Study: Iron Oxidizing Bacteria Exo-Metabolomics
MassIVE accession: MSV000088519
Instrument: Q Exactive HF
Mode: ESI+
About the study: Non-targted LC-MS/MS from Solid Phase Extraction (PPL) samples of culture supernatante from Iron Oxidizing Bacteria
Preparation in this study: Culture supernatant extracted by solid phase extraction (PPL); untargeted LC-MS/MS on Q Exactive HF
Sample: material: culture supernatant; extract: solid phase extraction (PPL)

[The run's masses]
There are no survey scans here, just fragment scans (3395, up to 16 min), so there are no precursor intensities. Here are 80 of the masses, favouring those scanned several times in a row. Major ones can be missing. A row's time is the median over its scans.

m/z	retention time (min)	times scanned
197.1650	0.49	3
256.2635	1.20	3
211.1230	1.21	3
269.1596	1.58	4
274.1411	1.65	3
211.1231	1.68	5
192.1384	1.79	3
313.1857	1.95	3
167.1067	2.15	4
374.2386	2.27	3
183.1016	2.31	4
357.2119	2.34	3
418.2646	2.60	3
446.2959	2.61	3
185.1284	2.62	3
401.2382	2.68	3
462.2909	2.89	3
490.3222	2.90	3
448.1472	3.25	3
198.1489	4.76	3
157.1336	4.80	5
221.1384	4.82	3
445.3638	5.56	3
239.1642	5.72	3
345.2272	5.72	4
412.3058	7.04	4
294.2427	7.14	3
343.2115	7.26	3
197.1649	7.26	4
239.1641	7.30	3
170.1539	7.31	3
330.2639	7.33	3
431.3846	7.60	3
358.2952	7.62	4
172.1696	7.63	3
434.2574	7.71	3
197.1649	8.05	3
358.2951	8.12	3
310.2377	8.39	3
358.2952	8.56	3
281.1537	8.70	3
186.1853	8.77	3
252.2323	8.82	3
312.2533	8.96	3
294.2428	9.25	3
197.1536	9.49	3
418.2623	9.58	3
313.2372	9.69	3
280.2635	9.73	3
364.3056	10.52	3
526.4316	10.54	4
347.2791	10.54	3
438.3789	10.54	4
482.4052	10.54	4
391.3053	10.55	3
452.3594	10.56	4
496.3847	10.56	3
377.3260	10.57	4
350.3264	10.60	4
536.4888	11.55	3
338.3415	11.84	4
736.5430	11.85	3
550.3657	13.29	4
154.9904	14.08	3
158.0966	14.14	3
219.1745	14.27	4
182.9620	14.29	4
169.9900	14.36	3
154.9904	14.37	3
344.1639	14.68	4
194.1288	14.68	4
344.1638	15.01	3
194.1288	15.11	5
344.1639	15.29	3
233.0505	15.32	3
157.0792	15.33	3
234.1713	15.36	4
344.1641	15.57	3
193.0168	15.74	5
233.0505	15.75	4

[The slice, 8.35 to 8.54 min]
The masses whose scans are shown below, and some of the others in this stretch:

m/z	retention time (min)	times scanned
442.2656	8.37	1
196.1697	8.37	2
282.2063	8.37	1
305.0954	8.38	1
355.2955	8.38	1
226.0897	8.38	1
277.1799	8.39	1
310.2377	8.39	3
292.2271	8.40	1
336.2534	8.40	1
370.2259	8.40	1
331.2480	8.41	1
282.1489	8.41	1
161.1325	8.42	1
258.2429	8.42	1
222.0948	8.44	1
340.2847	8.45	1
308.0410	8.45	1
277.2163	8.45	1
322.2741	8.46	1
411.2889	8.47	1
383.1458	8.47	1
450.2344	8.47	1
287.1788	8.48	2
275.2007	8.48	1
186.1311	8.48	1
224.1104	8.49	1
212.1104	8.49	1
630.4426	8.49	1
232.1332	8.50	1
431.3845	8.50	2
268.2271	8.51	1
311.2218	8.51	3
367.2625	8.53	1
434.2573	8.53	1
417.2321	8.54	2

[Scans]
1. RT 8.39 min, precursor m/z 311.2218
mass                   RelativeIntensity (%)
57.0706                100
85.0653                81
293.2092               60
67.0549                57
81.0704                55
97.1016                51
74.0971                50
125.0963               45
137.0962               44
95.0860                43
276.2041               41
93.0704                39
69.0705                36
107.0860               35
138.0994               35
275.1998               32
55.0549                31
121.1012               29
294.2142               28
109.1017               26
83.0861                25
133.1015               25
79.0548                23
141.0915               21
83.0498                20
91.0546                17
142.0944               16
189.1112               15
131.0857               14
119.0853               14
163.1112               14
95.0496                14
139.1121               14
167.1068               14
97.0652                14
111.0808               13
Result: Composition C18H31O4+; not identified further.
Peak assignments: 55.0549 C4H7+; 57.0706 C4H9+; 67.0549 C5H7+; 69.0705 C5H9+; 79.0548 C6H7+; 81.0704 C6H9+; 83.0498 C5H7O+; 83.0861 C6H11+; 85.0653 C5H9O+; 91.0546 C7H7+; 93.0704 C7H9+; 95.0496 C6H7O+; 95.0860 C7H11+; 97.0652 C6H9O+; 97.1016 C7H13+; 107.0860 C8H11+; 109.1017 C8H13+; 111.0808 C7H11O+; 119.0853 C9H11+; 121.1012 C9H13+; 125.0963 C8H13O+; 131.0857 C10H11+; 133.1015 C10H13+; 137.0962 C9H13O+; 139.1121 C9H15O+; 141.0915 C8H13O2+; 163.1112 C11H15O+; 167.1068 C10H15O2+

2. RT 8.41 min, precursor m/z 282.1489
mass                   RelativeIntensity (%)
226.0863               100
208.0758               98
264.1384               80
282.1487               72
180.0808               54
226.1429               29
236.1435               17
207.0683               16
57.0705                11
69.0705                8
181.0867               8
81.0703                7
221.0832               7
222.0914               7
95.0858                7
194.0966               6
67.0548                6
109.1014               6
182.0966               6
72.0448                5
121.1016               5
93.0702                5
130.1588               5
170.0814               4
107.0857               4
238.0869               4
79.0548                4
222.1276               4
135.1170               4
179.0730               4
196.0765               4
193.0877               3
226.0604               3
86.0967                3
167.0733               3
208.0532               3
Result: Composition C18H20NO2+; not identified further.
Peak assignments: 57.0705 C4H9+; 67.0548 C5H7+; 69.0705 C5H9+; 72.0448 C3H6NO+; 79.0548 C6H7+; 81.0703 C6H9+; 93.0702 C7H9+; 95.0858 C7H11+; 107.0857 C8H11+; 109.1014 C8H13+; 121.1016 C9H13+; 135.1170 C10H15+; 180.0808 C13H10N+; 182.0966 C13H12N+; 194.0966 C14H12N+; 207.0683 C14H9NO+•; 208.0758 C14H10NO+; 222.0914 C15H12NO+; 222.1276 C16H16N+; 226.0863 C14H12NO2+; 236.1435 C17H18N+; 238.0869 C15H12NO2+; 264.1384 C18H18NO+; 282.1487 C18H20NO2+ precursor

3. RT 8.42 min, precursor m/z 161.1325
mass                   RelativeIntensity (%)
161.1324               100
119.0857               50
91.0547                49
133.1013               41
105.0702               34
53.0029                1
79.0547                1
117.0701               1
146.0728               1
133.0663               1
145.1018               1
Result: Composition C12H17+; not identified further.
Peak assignments: 91.0547 C7H7+; 105.0702 C8H9+; 119.0857 C9H11+; 133.1013 C10H13+; 161.1324 C12H17+ precursor

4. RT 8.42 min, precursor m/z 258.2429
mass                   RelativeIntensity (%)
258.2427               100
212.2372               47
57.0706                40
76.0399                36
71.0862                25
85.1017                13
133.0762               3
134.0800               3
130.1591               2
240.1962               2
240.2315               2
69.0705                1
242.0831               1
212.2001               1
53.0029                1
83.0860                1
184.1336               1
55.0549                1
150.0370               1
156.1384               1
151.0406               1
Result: C15H32NO2+; most likely C15H31NO2 as [M+H]+. No structure assigned.
Peak assignments: 57.0706 C4H9+; 71.0862 C5H11+; 76.0399 C2H6NO2+; 85.1017 C6H13+; 130.1591 C8H20N+; 212.2372 C14H30N+; 258.2427 C15H32NO2+ precursor

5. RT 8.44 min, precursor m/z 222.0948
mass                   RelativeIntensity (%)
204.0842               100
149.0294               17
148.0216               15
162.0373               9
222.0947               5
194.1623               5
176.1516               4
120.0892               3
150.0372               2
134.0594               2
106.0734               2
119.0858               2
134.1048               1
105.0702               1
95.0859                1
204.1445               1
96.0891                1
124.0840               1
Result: C12H16NOS+; most likely C12H15NOS as [M+H]+. No structure assigned.
Peak assignments: 148.0216 C8H6NS+; 149.0294 C8H7NS+•; 162.0373 C9H8NS+; 204.0842 C12H14NS+; 222.0947 C12H16NOS+ precursor

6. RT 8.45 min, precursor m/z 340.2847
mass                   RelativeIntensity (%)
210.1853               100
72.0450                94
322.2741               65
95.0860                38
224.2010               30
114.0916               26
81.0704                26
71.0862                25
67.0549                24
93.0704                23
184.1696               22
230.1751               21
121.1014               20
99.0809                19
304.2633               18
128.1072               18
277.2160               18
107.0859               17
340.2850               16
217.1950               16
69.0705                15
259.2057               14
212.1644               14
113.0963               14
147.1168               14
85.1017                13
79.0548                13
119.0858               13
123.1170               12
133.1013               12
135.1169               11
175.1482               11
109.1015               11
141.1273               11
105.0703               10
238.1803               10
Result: Composition C20H38NO3+; not identified further.
Peak assignments: 67.0549 C5H7+; 69.0705 C5H9+; 71.0862 C5H11+; 72.0450 C3H6NO+; 79.0548 C6H7+; 81.0704 C6H9+; 85.1017 C6H13+; 93.0704 C7H9+; 95.0860 C7H11+; 99.0809 C6H11O+; 105.0703 C8H9+; 107.0859 C8H11+; 109.1015 C8H13+; 113.0963 C7H13O+; 114.0916 C6H12NO+; 119.0858 C9H11+; 121.1014 C9H13+; 123.1170 C9H15+; 128.1072 C7H14NO+; 133.1013 C10H13+; 135.1169 C10H15+; 141.1273 C9H17O+; 147.1168 C11H15+; 175.1482 C13H19+; 184.1696 C11H22NO+; 210.1853 C13H24NO+; 212.1644 C12H22NO2+; 224.2010 C14H26NO+; 230.1751 C12H24NO3+; 238.1803 C14H24NO2+; 259.2057 C18H27O+; 277.2160 C18H29O2+; 322.2741 C20H36NO2+; 340.2850 C20H38NO3+ precursor

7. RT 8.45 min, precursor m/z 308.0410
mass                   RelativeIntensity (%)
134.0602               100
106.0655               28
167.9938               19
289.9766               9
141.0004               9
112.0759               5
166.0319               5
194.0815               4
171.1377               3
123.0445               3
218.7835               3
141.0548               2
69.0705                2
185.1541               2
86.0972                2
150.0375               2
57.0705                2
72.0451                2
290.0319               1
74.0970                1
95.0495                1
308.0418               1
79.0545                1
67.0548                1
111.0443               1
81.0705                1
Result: C14H14NO3S2+; most likely C14H13NO3S2 as [M+H]+. No structure assigned. Likely class: Benzene and substituted derivatives.
Peak assignments: 106.0655 C7H8N+; 112.0759 C6H10NO+; 134.0602 C8H8NO+; 141.0004 C6H5O2S+; 166.0319 C8H8NOS+; 167.9938 C7H6NS2+; 308.0418 C14H14NO3S2+ precursor

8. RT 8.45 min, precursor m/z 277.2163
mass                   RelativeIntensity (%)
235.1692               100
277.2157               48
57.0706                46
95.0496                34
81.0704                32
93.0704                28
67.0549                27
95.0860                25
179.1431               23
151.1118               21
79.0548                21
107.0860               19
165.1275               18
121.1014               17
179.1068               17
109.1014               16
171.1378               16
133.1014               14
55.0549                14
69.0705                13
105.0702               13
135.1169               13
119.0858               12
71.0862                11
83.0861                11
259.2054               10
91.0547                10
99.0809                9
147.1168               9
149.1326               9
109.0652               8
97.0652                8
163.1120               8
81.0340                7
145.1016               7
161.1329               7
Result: Composition C18H29O2+; not identified further.
Peak assignments: 55.0549 C4H7+; 57.0706 C4H9+; 67.0549 C5H7+; 69.0705 C5H9+; 71.0862 C5H11+; 79.0548 C6H7+; 81.0340 C5H5O+; 81.0704 C6H9+; 83.0861 C6H11+; 91.0547 C7H7+; 93.0704 C7H9+; 95.0496 C6H7O+; 95.0860 C7H11+; 97.0652 C6H9O+; 99.0809 C6H11O+; 105.0702 C8H9+; 107.0860 C8H11+; 109.0652 C7H9O+; 109.1014 C8H13+; 119.0858 C9H11+; 121.1014 C9H13+; 133.1014 C10H13+; 135.1169 C10H15+; 145.1016 C11H13+; 147.1168 C11H15+; 149.1326 C11H17+; 151.1118 C10H15O+; 161.1329 C12H17+; 163.1120 C11H15O+; 165.1275 C11H17O+; 171.1378 C10H19O2+; 179.1068 C11H15O2+; 179.1431 C12H19O+; 235.1692 C15H23O2+; 277.2157 C18H29O2+ precursor

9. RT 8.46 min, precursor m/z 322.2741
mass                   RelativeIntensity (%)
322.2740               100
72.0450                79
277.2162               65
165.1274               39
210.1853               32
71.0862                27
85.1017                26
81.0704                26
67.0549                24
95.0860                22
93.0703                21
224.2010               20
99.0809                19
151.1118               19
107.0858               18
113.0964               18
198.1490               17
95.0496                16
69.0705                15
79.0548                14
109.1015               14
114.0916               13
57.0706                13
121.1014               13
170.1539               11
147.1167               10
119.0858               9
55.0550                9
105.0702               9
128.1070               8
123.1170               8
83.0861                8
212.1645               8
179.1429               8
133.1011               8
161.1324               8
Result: Composition C20H36NO2+; not identified further.
Peak assignments: 55.0550 C4H7+; 57.0706 C4H9+; 67.0549 C5H7+; 69.0705 C5H9+; 71.0862 C5H11+; 72.0450 C3H6NO+; 79.0548 C6H7+; 81.0704 C6H9+; 83.0861 C6H11+; 85.1017 C6H13+; 93.0703 C7H9+; 95.0496 C6H7O+; 95.0860 C7H11+; 99.0809 C6H11O+; 105.0702 C8H9+; 107.0858 C8H11+; 109.1015 C8H13+; 113.0964 C7H13O+; 114.0916 C6H12NO+; 119.0858 C9H11+; 121.1014 C9H13+; 123.1170 C9H15+; 128.1070 C7H14NO+; 133.1011 C10H13+; 147.1167 C11H15+; 151.1118 C10H15O+; 161.1324 C12H17+; 165.1274 C11H17O+; 170.1539 C10H20NO+; 179.1429 C12H19O+; 198.1490 C11H20NO2+; 210.1853 C13H24NO+; 212.1645 C12H22NO2+; 224.2010 C14H26NO+; 277.2162 C18H29O2+; 322.2740 C20H36NO2+ precursor

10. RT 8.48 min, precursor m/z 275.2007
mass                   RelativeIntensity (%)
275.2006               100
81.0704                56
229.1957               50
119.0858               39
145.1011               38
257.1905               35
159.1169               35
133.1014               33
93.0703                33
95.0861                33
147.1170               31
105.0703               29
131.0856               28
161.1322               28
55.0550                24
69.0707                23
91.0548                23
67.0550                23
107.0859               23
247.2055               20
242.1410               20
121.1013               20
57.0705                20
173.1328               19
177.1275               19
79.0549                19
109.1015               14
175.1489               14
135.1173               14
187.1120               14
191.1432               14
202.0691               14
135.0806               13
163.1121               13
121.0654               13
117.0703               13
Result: Composition C18H27O2+; not identified further.
Peak assignments: 55.0550 C4H7+; 57.0705 C4H9+; 67.0550 C5H7+; 69.0707 C5H9+; 79.0549 C6H7+; 81.0704 C6H9+; 91.0548 C7H7+; 93.0703 C7H9+; 95.0861 C7H11+; 105.0703 C8H9+; 107.0859 C8H11+; 109.1015 C8H13+; 117.0703 C9H9+; 119.0858 C9H11+; 121.0654 C8H9O+; 121.1013 C9H13+; 131.0856 C10H11+; 133.1014 C10H13+; 135.0806 C9H11O+; 135.1173 C10H15+; 145.1011 C11H13+; 147.1170 C11H15+; 159.1169 C12H15+; 161.1322 C12H17+; 163.1121 C11H15O+; 173.1328 C13H17+; 175.1489 C13H19+; 177.1275 C12H17O+; 187.1120 C13H15O+; 191.1432 C13H19O+; 229.1957 C17H25+; 247.2055 C17H27O+; 257.1905 C18H25O+; 275.2006 C18H27O2+ precursor

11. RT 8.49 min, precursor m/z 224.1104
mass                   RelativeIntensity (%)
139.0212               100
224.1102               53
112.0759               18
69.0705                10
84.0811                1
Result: C12H18NOS+; most likely C12H17NOS as [M+H]+. No structure assigned.
Candidates for C12H17NOS [M+H]+, with the chance of each: (4,5-dimethylthiophen-2-yl)-piperidin-1-ylmethanone, Cc1cc(C(=O)N2CCCCC2)sc1C (22%); not listed (78%)
Peak assignments: 69.0705 C5H9+; 112.0759 C6H10NO+; 139.0212 C7H7OS+; 224.1102 C12H18NOS+ precursor

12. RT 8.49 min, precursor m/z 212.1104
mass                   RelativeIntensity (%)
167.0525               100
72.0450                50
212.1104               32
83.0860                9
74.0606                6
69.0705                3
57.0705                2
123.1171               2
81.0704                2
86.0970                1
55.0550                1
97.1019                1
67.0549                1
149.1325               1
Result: C11H18NOS+; most likely C11H17NOS as [M+H]+. No structure assigned. Likely class: Thiophenes.
Peak assignments: 72.0450 C3H6NO+; 74.0606 C3H8NO+; 83.0860 C6H11+; 167.0525 C9H11OS+; 212.1104 C11H18NOS+ precursor

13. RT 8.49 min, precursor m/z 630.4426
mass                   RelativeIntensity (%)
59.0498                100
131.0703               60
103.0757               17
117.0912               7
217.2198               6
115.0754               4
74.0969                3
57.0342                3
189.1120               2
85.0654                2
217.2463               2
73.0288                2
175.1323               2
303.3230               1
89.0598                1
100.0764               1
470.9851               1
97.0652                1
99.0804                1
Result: C30H64NO12+; most likely C30H60O12 as [M+NH4]+. No structure assigned.
Candidates for C30H60O12 [M+NH4]+, with the chance of each: CC(O)COC(C)COC(C)COC(C)COC(C)COC(C)COC(C)COC(C)COC(C)COC(C)C(=O)O (in silico) (11%); CC(O)COC(C)COC(C)COC(C)COC(C)COC(C)COC(C)COC(C)COC(C)COCCC(=O)O (4%); not listed (85%)
Peak assignments: 59.0498 C3H7O+; 103.0757 C5H11O2+; 117.0912 C6H13O2+; 131.0703 C6H11O3+

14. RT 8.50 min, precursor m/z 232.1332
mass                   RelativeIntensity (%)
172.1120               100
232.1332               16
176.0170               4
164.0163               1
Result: C14H18NO2+; most likely C14H17NO2 as [M+H]+. No structure assigned.
Peak assignments: 172.1120 C12H14N+; 232.1332 C14H18NO2+ precursor

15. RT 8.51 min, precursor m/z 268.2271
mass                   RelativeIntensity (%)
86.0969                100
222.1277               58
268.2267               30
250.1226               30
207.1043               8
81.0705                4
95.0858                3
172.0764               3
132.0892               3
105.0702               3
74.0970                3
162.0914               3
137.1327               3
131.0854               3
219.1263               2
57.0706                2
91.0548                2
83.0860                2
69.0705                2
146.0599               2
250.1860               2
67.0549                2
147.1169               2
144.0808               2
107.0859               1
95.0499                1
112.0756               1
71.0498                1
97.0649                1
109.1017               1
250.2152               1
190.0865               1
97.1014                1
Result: Tentative composition C16H30NO2+.
Peak assignments: 86.0969 C5H12N+; 268.2267 C16H30NO2+ precursor

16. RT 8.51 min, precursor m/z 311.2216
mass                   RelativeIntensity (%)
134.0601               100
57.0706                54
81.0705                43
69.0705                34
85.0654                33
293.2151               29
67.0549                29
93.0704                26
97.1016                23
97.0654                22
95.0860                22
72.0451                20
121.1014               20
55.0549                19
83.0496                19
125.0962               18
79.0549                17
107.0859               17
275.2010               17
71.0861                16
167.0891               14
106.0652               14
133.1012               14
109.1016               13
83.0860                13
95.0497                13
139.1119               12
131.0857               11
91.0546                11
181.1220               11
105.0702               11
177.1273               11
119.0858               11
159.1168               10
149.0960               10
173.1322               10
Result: Composition C18H31O4+; not identified further.
Peak assignments: 55.0549 C4H7+; 57.0706 C4H9+; 67.0549 C5H7+; 69.0705 C5H9+; 71.0861 C5H11+; 79.0549 C6H7+; 81.0705 C6H9+; 83.0496 C5H7O+; 83.0860 C6H11+; 85.0654 C5H9O+; 91.0546 C7H7+; 93.0704 C7H9+; 95.0497 C6H7O+; 95.0860 C7H11+; 97.0654 C6H9O+; 97.1016 C7H13+; 105.0702 C8H9+; 107.0859 C8H11+; 109.1016 C8H13+; 119.0858 C9H11+; 121.1014 C9H13+; 125.0962 C8H13O+; 131.0857 C10H11+; 133.1012 C10H13+; 139.1119 C9H15O+; 149.0960 C10H13O+; 159.1168 C12H15+; 177.1273 C12H17O+; 181.1220 C11H17O2+; 275.2010 C18H27O2+

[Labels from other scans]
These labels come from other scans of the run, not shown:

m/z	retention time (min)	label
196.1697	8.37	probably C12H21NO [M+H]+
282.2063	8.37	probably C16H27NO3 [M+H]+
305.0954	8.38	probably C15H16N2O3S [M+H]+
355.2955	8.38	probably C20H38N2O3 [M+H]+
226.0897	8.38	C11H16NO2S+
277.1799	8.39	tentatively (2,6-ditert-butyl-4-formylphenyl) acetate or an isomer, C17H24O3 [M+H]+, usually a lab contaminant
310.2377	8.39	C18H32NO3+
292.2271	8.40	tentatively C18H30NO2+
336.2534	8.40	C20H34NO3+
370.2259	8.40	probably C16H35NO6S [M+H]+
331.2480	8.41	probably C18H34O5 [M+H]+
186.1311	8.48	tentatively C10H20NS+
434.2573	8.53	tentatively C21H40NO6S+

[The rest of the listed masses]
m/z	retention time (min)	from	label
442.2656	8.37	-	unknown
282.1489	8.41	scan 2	C18H20NO2+
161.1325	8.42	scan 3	C12H17+
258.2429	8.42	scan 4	probably C15H31NO2 [M+H]+
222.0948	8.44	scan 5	probably C12H15NOS [M+H]+
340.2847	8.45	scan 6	C20H38NO3+
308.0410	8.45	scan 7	probably C14H13NO3S2 [M+H]+
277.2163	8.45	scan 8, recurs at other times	C18H29O2+ (perhaps background, or a peak's tail)
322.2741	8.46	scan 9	C20H36NO2+
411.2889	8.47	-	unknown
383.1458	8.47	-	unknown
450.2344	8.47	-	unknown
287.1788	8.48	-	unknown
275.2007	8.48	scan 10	C18H27O2+
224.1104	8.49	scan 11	probably C12H17NOS [M+H]+
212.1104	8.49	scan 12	probably C11H17NOS [M+H]+
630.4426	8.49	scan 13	probably C30H60O12 [M+NH4]+
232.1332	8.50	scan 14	probably C14H17NO2 [M+H]+
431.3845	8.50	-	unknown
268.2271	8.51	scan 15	tentatively C16H30NO2+
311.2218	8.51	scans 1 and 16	C18H31O4+
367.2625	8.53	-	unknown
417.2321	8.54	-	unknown